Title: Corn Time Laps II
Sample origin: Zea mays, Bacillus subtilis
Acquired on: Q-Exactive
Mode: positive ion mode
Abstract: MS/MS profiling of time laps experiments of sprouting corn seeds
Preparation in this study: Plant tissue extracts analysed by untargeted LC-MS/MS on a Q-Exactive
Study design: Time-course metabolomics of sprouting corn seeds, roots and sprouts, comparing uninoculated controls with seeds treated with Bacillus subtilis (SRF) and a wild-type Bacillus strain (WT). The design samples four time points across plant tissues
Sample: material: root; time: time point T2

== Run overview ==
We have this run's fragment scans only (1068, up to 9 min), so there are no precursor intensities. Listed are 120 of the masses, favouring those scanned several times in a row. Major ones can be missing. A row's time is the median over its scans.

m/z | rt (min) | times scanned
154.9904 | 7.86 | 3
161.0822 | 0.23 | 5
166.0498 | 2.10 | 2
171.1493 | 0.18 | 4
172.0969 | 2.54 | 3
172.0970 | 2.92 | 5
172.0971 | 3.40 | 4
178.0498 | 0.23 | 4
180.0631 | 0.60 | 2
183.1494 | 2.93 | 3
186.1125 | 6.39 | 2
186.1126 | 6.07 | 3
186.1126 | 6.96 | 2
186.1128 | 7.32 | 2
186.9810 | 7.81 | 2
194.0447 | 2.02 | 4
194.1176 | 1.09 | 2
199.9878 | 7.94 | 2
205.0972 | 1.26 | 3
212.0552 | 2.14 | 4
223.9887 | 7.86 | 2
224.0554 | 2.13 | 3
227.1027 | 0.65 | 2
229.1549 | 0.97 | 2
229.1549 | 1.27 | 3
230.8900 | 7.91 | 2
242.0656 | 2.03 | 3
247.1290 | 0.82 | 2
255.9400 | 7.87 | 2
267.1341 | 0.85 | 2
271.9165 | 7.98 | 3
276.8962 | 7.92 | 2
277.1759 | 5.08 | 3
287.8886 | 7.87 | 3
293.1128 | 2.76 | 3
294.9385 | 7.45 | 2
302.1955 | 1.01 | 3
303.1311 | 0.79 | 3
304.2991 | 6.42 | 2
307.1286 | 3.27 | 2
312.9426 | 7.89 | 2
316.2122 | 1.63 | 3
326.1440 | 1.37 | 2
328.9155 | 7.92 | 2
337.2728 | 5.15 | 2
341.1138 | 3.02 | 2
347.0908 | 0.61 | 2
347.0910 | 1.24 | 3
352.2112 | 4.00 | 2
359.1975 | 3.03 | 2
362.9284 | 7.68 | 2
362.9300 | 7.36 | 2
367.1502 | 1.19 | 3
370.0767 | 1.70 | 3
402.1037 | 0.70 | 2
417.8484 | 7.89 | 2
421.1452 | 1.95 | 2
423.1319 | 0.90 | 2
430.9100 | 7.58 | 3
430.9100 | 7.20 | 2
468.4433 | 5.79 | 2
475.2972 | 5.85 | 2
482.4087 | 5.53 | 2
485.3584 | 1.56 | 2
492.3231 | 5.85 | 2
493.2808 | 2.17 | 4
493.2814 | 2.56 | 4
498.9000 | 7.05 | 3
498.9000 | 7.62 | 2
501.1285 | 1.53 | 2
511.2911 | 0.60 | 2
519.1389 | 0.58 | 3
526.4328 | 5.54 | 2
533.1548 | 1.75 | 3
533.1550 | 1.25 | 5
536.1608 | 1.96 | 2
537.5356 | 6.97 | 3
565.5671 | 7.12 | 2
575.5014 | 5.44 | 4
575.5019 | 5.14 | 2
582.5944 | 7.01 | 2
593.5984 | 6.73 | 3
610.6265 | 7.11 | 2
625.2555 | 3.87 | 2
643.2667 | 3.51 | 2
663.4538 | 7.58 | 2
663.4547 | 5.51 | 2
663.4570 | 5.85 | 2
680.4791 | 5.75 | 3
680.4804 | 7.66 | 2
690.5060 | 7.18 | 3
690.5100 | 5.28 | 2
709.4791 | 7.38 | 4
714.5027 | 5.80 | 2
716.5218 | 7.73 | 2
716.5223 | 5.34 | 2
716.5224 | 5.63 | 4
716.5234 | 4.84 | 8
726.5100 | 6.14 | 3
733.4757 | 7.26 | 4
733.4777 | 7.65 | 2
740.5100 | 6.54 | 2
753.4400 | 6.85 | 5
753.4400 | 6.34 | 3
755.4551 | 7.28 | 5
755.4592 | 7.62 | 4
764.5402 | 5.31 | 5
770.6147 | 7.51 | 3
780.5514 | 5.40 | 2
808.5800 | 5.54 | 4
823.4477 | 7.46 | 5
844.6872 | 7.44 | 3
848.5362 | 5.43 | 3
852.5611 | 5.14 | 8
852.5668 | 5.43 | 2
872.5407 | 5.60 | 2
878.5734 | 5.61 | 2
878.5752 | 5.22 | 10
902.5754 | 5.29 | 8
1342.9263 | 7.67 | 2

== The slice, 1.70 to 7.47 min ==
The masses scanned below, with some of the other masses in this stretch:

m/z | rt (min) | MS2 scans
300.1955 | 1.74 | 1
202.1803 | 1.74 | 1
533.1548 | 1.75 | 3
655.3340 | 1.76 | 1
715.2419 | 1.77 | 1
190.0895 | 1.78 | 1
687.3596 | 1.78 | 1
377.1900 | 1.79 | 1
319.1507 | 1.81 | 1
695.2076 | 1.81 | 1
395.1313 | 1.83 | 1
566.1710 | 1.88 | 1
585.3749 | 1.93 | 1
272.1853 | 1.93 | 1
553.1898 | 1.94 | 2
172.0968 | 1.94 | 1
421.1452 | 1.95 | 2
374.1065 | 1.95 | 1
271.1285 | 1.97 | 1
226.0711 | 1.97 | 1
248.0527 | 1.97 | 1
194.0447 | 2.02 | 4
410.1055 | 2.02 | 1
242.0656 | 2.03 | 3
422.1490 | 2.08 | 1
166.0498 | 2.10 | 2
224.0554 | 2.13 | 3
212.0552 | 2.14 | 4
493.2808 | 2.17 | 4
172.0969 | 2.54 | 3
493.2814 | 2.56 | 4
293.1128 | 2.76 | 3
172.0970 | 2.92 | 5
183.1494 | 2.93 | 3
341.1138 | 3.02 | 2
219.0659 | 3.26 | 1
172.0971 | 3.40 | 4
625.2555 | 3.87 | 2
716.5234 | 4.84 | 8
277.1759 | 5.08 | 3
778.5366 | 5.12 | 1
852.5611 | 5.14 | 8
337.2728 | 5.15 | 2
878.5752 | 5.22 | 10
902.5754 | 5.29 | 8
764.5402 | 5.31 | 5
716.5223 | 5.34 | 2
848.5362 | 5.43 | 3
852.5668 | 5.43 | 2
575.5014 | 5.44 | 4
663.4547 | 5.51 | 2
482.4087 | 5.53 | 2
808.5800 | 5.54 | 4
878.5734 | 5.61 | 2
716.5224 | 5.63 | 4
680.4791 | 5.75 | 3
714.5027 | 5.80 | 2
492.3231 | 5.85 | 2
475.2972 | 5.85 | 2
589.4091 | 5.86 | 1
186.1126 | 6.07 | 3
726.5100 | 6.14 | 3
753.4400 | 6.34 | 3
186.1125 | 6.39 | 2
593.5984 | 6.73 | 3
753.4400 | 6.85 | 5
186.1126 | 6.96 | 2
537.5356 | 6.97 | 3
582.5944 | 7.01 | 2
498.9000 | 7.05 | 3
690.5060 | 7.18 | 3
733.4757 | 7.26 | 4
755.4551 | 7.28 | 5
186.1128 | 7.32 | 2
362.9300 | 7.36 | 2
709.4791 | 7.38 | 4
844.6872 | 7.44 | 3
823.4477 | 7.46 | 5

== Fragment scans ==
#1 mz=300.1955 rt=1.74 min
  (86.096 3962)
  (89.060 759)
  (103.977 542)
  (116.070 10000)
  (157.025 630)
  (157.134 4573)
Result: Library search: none. No confident formula. Fragments with one fitting formula: 116.070 C5H10NO2+, 89.060 C4H9O2+, 86.096 C5H12N+.

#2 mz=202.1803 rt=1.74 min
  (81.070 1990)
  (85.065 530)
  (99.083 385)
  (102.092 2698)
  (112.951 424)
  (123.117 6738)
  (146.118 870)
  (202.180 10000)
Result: Likely 4-Hydroxy-1-(2-hydroxyethyl)-2,2,6,6-tetramethylpiperidine, CC1(C)CC(O)CC(C)(C)N1CCO (C11H23NO2, [M+H]+).
Annotated peaks: 81.070 = C6H9+; 85.065 = C5H9O+; 102.092 = C5H12NO+; 123.117 = C9H15+; 146.118 = C7H16NO2+ (C4H8 lost); 202.180 = precursor
Ranked candidates for C11H23NO2 [M+H]+: 4-Hydroxy-1-(2-hydroxyethyl)-2,2,6,6-tetramethylpiperidine, CC1(C)CC(O)CC(C)(C)N1CCO, p=79%; 1-(1-hydroxyethyl)-2,2,6,6-tetramethylpiperidin-4-ol, CC(O)N1C(C)(C)CC(O)CC1(C)C, p=5%; other, p=16%

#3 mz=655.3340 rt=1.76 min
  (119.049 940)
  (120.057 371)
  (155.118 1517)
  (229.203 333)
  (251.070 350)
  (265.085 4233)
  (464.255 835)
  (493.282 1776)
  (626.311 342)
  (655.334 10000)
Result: Ion C34H47N4O9+, likely [M+H]+ of C34H46N4O9; structure open.
Annotated peaks: 119.049 = C8H7O+; 155.118 = C8H15N2O+; 229.203 = C11H25N4O+; 251.070 = C16H11O3+; 464.255 = C27H34N3O4+; 493.282 = C28H37N4O4+; 655.334 = precursor

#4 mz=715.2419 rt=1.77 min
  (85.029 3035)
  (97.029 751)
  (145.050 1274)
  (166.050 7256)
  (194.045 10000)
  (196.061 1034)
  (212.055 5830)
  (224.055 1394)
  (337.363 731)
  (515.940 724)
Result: [M+NH4]+ of C27H39NO20; a weak lead is HMBOA dihexose, COc1ccc2c(c1)OC(OC1OC(CO)C(O)C(OC3OC(CO)C(OC4OC(CO)C(O)C(O)C4O)C(O)C3O)C1O)C(=O)N2O or something close to it.
Annotated peaks: 85.029 = C4H5O2+; 97.029 = C5H5O2+; 145.050 = C6H9O4+; 166.050 = C8H8NO3+; 194.045 = C9H8NO4+; 196.061 = C9H10NO4+; 212.055 = C9H10NO5+; 224.055 = C10H10NO5+
Ranked candidates for C27H39NO20 [M+NH4]+: HMBOA dihexose, COc1ccc2c(c1)OC(OC1OC(CO)C(O)C(OC3OC(CO)C(OC4OC(CO)C(O)C(O)C4O)C(O)C3O)C1O)C(=O)N2O, p=23%; other, p=77%

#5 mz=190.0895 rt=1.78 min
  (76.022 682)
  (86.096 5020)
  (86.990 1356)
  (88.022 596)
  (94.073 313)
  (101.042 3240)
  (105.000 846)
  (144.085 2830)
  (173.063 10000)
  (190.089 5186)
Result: [M+H]+ of C8H15NO2S; best candidate, uncertain: 2-(2-methylpropyl)-1,3-thiazolidine-4-carboxylic acid, CC(C)CC1NC(C(=O)O)CS1.
Annotated peaks: 76.022 = C2H6NS+; 86.096 = C5H12N+; 86.990 = C3H3OS+; 88.022 = C3H6NS+; 101.042 = C5H9S+ (C3H7NO2 lost); 105.000 = C3H5O2S+ (C5H11N lost); 144.085 = C7H14NS+ (CH2O2 lost); 173.063 = C8H13O2S+ (NH3 lost); 190.089 = precursor
Ranked candidates for C8H15NO2S [M+H]+: 2-(2-methylpropyl)-1,3-thiazolidine-4-carboxylic acid, CC(C)CC1NC(C(=O)O)CS1, p=68%; 2-butan-2-yl-1,3-thiazolidine-4-carboxylic acid, CCC(C)C1NC(C(=O)O)CS1, p=5%; other, p=27%

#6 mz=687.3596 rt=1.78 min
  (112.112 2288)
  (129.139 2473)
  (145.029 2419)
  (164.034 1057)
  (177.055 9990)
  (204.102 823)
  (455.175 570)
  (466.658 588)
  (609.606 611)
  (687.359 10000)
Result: Best ion formula, uncertain: C35H51N4O10+.
Annotated peaks: 112.112 = C7H14N+; 129.139 = C7H17N2+; 145.029 = C9H5O2+; 164.034 = C8H6NO3+; 177.055 = C10H9O3+; 204.102 = C12H14NO2+; 687.359 = precursor

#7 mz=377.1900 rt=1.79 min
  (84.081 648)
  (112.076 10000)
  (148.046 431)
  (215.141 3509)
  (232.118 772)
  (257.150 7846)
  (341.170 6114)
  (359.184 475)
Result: Ion C16H29N2O8+, likely [M+H]+ of C16H28N2O8; structure open.
Annotated peaks: 84.081 = C5H10N+; 112.076 = C6H10NO+; 232.118 = C10H18NO5+; 257.150 = C12H21N2O4+; 341.170 = C16H25N2O6+ (2 H2O lost)

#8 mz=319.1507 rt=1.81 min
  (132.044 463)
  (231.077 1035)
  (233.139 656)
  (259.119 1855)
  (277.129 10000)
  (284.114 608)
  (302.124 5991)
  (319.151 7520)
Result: Best ion formula, uncertain: C14H19N6O3+.
Annotated peaks: 132.044 = C8H6NO+; 231.077 = C12H11N2O3+ (C2H8N4 lost); 233.139 = C12H17N4O+ (C2H2N2O2 lost); 259.119 = C13H15N4O2+ (CH4N2O lost); 277.129 = C13H17N4O3+ (CH2N2 lost); 284.114 = C14H14N5O2+ (H2O + NH3 lost); 302.124 = C14H16N5O3+ (NH3 lost); 319.151 = precursor

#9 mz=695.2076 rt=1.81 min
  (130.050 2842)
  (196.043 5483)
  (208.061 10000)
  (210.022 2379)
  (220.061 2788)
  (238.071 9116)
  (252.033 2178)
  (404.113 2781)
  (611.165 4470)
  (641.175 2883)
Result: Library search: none. No confident formula. Precursor loses 3 H2O to 641.175. Fragments with one fitting formula: 130.050 C5H8NO3+.

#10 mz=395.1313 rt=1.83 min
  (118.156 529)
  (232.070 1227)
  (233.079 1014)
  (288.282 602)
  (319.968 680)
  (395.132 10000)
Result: Ion C17H24NaO9+, likely [M+Na]+ of C17H24O9; structure open.
Annotated peaks: 232.070 = C11H13NaO4+•; 233.079 = C11H14NaO4+; 395.132 = precursor
Ranked candidates for C17H24O9 [M+Na]+: COc1cc(C=CCO)cc(CO)c1OC1OC(CO)C(O)C(O)C1O, p=6%; C=CC(O)c1cc(OC)c(OC2OC(CO)C(O)C(O)C2O)c(OC)c1, p=5%; COc1cc(C2OC2C)cc(OC)c1OC1OC(CO)C(O)C(O)C1O (in silico), p=3%; other, p=86%

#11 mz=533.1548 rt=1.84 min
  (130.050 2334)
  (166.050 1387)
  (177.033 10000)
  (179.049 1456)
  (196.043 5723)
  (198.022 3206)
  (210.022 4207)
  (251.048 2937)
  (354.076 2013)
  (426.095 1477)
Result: Ion C20H29N4O11S+, likely [M+H]+ of C20H28N4O11S; structure open.
Annotated peaks: 130.050 = C5H8NO3+; 166.050 = C8H8NO3+; 196.043 = C9H10NO2S+; 198.022 = C8H8NO3S+; 210.022 = C9H8NO3S+; 354.076 = C14H16N3O6S+; 426.095 = C17H20N3O8S+

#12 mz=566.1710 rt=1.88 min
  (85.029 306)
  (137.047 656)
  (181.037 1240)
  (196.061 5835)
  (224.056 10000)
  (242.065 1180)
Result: Best ion formula, uncertain: C22H32NO16+.
Annotated peaks: 181.037 = C8H7NO4+•; 196.061 = C9H10NO4+; 224.056 = C10H10NO5+; 242.065 = C10H12NO6+

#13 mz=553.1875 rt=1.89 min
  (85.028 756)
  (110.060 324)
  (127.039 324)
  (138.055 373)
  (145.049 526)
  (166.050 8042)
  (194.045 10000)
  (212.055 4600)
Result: [M+NH4]+ of C21H29NO15; a weak lead is DIBOA dihexose, COc1ccc2c(c1)OC(OC1OC(CO)C(O)C(OC3OC(CO)C(O)C(O)C3O)C1O)C(=O)N2O or something close to it.
Annotated peaks: 85.028 = C4H5O2+; 145.049 = C6H9O4+; 166.050 = C8H8NO3+; 194.045 = C9H8NO4+; 212.055 = C9H10NO5+
Ranked candidates for C21H29NO15 [M+NH4]+: DIBOA dihexose, COc1ccc2c(c1)OC(OC1OC(CO)C(O)C(OC3OC(CO)C(O)C(O)C3O)C1O)C(=O)N2O, p=26%; COc1ccc2c(c1)OC(OC1OC(CO)C(O)C(O)C1O)C(=O)N2OC1OC(CO)C(O)C(O)C1O, p=13%; COc1ccc2c(c1)OC(OC1OC(COC3OC(CO)C(O)C(O)C3O)C(O)C(O)C1O)C(=O)N2O (in silico), p=5%; COc1ccc2c(c1)OC(OC1OC(CO)C(OC3OC(CO)C(O)C(O)C3O)C(O)C1O)C(=O)N2O (in silico), p=3%; DIMBOA + O-Hex-Hex, COc1ccc2c(c1)OC(OC1OC(CO)C(O)C(O)C1OC1OC(CO)C(O)C(O)C1O)C(=O)N2O (in silico), p=3%; other, p=50%

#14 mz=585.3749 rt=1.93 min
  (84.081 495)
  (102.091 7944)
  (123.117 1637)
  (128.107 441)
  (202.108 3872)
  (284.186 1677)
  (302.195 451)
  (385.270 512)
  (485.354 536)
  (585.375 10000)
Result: Best ion formula, uncertain: C30H53N2O9+.
Annotated peaks: 84.081 = C5H10N+; 102.091 = C5H12NO+; 123.117 = C9H15+; 128.107 = C7H14NO+; 202.108 = C9H16NO4+; 284.186 = C15H26NO4+; 385.270 = C20H37N2O5+; 585.375 = precursor
Ranked candidates for C30H52N2O9 [M+H]+: CC1(C)CC(OC(=O)CCC(=O)OC2CC(C)(C)N(CCOC(=O)CCC(=O)O)C(C)(C)C2)CC(C)(C)N1CCO (in silico), p=10%; other, p=90%

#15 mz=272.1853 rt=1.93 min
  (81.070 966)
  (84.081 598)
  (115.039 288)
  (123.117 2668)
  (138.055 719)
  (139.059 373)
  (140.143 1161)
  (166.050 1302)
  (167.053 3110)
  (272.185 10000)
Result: Best ion formula, uncertain: C14H26NO4+.
Annotated peaks: 81.070 = C6H9+; 84.081 = C5H10N+; 115.039 = C5H7O3+; 123.117 = C9H15+; 138.055 = C7H8NO2+; 140.143 = C9H18N+; 272.185 = precursor

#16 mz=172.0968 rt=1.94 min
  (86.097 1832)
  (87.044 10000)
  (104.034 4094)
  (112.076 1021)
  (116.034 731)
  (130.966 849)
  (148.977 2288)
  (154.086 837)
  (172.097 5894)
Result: Ion formula C8H14NO3+; adduct and structure open. This scan alone may not settle the call.
Annotated peaks: 86.097 = C5H12N+ (C3H2O3 lost); 87.044 = C4H7O2+ (C4H7NO lost); 104.034 = C3H6NO3+ (C5H8 lost); 112.076 = C6H10NO+ (C2H4O2 lost); 116.034 = C4H6NO3+ (C4H8 lost); 154.086 = C8H12NO2+ (H2O lost); 172.097 = precursor

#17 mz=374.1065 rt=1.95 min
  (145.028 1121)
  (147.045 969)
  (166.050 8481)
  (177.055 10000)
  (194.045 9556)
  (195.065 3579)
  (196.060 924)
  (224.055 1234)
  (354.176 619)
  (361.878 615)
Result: [M+H]+ of C15H19NO10; a weak lead is DIMBOA + O-Hex, COc1ccc2c(c1)OC(OC1OC(CO)C(O)C(O)C1O)C(=O)N2O or something close to it.
Annotated peaks: 145.028 = C9H5O2+; 147.045 = C9H7O2+; 166.050 = C8H8NO3+; 177.055 = C10H9O3+; 194.045 = C9H8NO4+; 195.065 = C10H11O4+; 196.060 = C9H10NO4+; 224.055 = C10H10NO5+
Ranked candidates for C15H19NO10 [M+H]+: DIMBOA + O-Hex, COc1ccc2c(c1)OC(OC1OC(CO)C(O)C(O)C1O)C(=O)N2O, p=44%; COc1ccc2c(c1)OC(O)C(=O)N2OC1OC(CO)C(O)C(O)C1O, p=8%; COc1ccc2c(c1OC)OC(OC1OCC(O)C(O)C1O)C(=O)N2O (in silico), p=5%; COc1ccc2c(c1)ON(O)C(=O)C2OC1OC(CO)C(O)C(O)C1O, p=4%; other, p=39%

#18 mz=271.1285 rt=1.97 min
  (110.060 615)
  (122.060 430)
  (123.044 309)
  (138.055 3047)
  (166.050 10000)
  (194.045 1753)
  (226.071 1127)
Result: Best ion formula, uncertain: C12H19N2O5+.
Annotated peaks: 110.060 = C6H8NO+; 122.060 = C7H8NO+; 138.055 = C7H8NO2+; 166.050 = C8H8NO3+; 194.045 = C9H8NO4+; 226.071 = C10H12NO5+ (C2H7N lost)
Ranked candidates for C12H15NO5 [M+NH4]+: CCOC1Oc2cc(OC)ccc2N(OC)C1=O (in silico), p=11%; other, p=89%

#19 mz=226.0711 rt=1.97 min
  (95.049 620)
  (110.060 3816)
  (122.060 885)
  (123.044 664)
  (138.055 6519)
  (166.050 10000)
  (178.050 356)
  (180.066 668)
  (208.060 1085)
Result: [M+H]+ of C10H11NO5; best candidate, uncertain: HDMBOA, COc1ccc2c(c1)OC(O)C(=O)N2OC.
Annotated peaks: 95.049 = C6H7O+; 110.060 = C6H8NO+; 122.060 = C7H8NO+; 123.044 = C7H7O2+; 138.055 = C7H8NO2+ (C3H4O3 lost); 166.050 = C8H8NO3+ (C2H4O2 lost); 180.066 = C9H10NO3+ (CH2O2 lost); 208.060 = C10H10NO4+ (H2O lost)
Ranked candidates for C10H11NO5 [M+H]+: HDMBOA, COc1ccc2c(c1)OC(O)C(=O)N2OC, p=66%; COC(=O)C(=O)Nc1cc(OC)ccc1O (in silico), p=3%; other, p=31%

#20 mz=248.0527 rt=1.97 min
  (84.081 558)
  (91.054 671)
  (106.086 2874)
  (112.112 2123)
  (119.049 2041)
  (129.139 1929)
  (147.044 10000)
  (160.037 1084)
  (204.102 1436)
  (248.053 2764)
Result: Elutes with scan 19, and the two masses fit one molecule, C10H11NO5, as [M+H]+ there and [M+Na]+ here. So this ion is probably C10H11NNaO5+.
Annotated peaks: 91.054 = C7H7+; 119.049 = C8H7O+; 147.044 = C9H7O2+; 160.037 = C7H7NNaO2+ (C3H4O3 lost); 248.053 = precursor

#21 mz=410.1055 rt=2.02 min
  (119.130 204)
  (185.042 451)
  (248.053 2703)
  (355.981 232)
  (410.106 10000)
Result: Best ion formula, uncertain: C16H21NNaO10+. May be an in-source fragment.
Annotated peaks: 185.042 = C6H10NaO5+; 248.053 = C10H11NNaO5+; 410.106 = precursor

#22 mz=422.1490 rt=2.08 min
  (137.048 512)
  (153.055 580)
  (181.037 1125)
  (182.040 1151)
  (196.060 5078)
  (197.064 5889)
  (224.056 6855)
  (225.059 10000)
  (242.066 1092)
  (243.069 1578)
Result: Ion formula C16H25N2O11+; adduct and structure open. The selected precursor is its M+1 isotope peak.

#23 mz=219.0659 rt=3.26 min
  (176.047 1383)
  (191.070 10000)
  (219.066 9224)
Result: Ion C12H11O4+, likely [M+H]+ of C12H10O4; structure open.
Annotated peaks: 176.047 = C10H8O3+•; 191.070 = C11H11O3+ (CO lost); 219.066 = precursor

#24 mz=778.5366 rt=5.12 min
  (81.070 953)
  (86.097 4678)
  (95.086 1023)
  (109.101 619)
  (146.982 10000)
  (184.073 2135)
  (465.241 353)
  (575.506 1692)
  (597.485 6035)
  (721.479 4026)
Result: Ion C42H78NNaO8P+, likely [M+Na]+ of C42H78NO8P; structure open. This scan alone may not settle the call.
Annotated peaks: 81.070 = C6H9+; 86.097 = C5H12N+; 95.086 = C7H11+; 109.101 = C8H13+; 146.982 = C2H5NaO4P+; 721.479 = C39H71NaO8P+ (C3H7N lost)

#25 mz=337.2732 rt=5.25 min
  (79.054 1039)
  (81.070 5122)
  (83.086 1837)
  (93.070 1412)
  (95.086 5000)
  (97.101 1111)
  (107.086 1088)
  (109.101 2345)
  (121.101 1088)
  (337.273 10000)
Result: Tentatively the lipid MG 18:2 (C21H38O4, [M+H-H2O]+).
Annotated peaks: 79.054 = C6H7+; 81.070 = C6H9+; 83.086 = C6H11+; 93.070 = C7H9+; 95.086 = C7H11+; 97.101 = C7H13+; 107.086 = C8H11+; 109.101 = C8H13+; 121.101 = C9H13+; 337.273 = precursor

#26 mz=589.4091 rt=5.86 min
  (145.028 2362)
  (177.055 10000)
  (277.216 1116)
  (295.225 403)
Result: Best ion formula, uncertain: C35H57O7+.
Annotated peaks: 145.028 = C9H5O2+; 177.055 = C10H9O3+; 277.216 = C18H29O2+

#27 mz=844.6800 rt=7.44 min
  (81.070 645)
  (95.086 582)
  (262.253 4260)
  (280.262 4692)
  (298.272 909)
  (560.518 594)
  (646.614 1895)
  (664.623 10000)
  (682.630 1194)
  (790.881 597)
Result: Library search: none. No confident formula. Precursor loses C6H10O5 to 682.630. Fragments with one fitting formula: 95.086 C7H11+, 81.070 C6H9+.

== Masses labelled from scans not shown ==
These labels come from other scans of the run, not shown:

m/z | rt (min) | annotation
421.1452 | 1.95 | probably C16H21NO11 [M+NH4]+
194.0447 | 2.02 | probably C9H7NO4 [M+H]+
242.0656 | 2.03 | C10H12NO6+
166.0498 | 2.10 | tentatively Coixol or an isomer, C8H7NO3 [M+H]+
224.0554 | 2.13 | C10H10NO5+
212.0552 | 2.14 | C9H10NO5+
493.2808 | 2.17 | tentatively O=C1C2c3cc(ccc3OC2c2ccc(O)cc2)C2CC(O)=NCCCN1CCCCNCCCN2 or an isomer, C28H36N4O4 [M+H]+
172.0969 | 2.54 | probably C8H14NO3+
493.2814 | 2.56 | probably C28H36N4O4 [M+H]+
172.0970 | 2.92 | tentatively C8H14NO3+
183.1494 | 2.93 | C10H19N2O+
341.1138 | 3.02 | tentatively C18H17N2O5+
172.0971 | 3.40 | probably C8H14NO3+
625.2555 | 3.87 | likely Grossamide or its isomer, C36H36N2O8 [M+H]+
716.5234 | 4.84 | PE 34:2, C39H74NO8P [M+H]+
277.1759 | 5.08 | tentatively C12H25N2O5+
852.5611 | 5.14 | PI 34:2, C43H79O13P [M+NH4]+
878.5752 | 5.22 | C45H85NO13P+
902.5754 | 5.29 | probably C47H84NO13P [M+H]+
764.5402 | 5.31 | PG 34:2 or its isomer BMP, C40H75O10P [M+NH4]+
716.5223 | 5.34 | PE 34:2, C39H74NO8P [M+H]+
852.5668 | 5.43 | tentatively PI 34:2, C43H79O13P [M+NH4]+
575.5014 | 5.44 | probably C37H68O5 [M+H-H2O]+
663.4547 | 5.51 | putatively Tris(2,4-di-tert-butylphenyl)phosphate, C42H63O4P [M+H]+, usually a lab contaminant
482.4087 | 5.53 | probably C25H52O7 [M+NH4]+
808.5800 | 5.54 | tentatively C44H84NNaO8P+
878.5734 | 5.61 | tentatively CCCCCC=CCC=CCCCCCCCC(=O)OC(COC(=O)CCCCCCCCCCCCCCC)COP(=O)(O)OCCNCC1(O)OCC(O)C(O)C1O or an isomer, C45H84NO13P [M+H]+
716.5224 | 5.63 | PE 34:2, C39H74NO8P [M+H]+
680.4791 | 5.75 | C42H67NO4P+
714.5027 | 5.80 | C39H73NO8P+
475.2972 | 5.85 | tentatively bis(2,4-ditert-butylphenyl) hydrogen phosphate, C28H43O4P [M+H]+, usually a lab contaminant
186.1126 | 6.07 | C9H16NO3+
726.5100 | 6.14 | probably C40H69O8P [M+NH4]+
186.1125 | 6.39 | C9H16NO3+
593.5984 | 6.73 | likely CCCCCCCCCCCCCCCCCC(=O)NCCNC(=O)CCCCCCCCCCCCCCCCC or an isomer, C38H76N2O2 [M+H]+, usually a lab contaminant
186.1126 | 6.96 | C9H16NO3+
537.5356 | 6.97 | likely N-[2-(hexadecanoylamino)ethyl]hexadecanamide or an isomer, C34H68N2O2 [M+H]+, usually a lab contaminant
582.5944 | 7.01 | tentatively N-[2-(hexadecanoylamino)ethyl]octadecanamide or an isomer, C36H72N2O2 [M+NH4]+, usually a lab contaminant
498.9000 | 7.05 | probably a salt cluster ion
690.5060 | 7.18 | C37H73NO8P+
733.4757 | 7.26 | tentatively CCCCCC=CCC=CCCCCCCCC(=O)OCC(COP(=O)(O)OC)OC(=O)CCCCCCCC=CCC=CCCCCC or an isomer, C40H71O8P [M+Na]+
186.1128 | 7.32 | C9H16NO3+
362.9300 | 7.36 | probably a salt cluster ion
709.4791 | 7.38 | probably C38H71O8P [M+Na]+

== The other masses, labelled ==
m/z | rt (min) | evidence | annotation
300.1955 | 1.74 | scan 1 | no label
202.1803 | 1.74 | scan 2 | likely 4-Hydroxy-1-(2-hydroxyethyl)-2,2,6,6-tetramethylpiperidine, C11H23NO2 [M+H]+, usually a lab contaminant
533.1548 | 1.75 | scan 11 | probably C20H28N4O11S [M+H]+
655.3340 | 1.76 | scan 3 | probably C34H46N4O9 [M+H]+
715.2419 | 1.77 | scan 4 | tentatively HMBOA dihexose or an isomer, C27H39NO20 [M+NH4]+
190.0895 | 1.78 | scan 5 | tentatively 2-(2-methylpropyl)-1,3-thiazolidine-4-carboxylic acid, C8H15NO2S [M+H]+
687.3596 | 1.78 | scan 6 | tentatively C35H51N4O10+
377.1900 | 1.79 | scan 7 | probably C16H28N2O8 [M+H]+
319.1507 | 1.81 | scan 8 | tentatively C14H19N6O3+
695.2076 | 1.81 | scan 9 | no label
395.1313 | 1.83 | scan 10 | probably C17H24O9 [M+Na]+
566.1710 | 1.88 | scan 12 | tentatively C22H32NO16+
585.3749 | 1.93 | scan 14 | tentatively C30H53N2O9+
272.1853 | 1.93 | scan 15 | tentatively C14H26NO4+
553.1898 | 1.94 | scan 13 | tentatively DIBOA dihexose or an isomer, C21H29NO15 [M+NH4]+
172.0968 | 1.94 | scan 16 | probably C8H14NO3+
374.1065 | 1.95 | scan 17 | tentatively DIMBOA + O-Hex or an isomer, C15H19NO10 [M+H]+
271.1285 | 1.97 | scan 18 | tentatively C12H19N2O5+
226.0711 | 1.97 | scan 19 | tentatively HDMBOA, C10H11NO5 [M+H]+
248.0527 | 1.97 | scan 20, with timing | probably [M+Na]+ of the molecule that gives 226.0711 (tentatively HDMBOA)
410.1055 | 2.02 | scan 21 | tentatively C16H21NNaO10+
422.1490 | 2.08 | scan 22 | perhaps an isotope peak of C16H25N2O11+
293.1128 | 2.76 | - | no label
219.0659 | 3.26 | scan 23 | probably C12H10O4 [M+H]+
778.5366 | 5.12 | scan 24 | probably C42H78NO8P [M+Na]+
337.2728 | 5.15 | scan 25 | tentatively MG 18:2, C21H38O4 [M+H-H2O]+
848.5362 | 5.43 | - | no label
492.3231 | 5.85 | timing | probably [M+NH4]+ of the molecule that gives 475.2972 (C28H43O4P), usually a lab contaminant
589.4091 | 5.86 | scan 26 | tentatively C35H57O7+
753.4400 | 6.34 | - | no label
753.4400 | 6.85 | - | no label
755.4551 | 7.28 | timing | probably [M+2Na-H]+ of the molecule that gives 733.4757 (C40H71O8P)
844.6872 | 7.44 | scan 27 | no label
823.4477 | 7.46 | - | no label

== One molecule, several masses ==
- At 1.97 min, 2 masses probably come from one molecule, tentatively HDMBOA (C10H11NO5): 226.0711 [M+H]+ and 248.0527 [M+Na]+.
- At 5.85 min, 2 masses probably come from one molecule, tentatively bis(2,4-ditert-butylphenyl) hydrogen phosphate (C28H43O4P), usually a lab contaminant: 475.2972 [M+H]+ and 492.3231 [M+NH4]+.
- At 7.26 min, 2 masses probably come from one molecule, tentatively CCCCCC=CCC=CCCCCCCCC(=O)OCC(COP(=O)(O)OC)OC(=O)CCCCCCCC=CCC=CCCCCC or an isomer (C40H71O8P): 733.4757 [M+Na]+ and 755.4551 [M+2Na-H]+.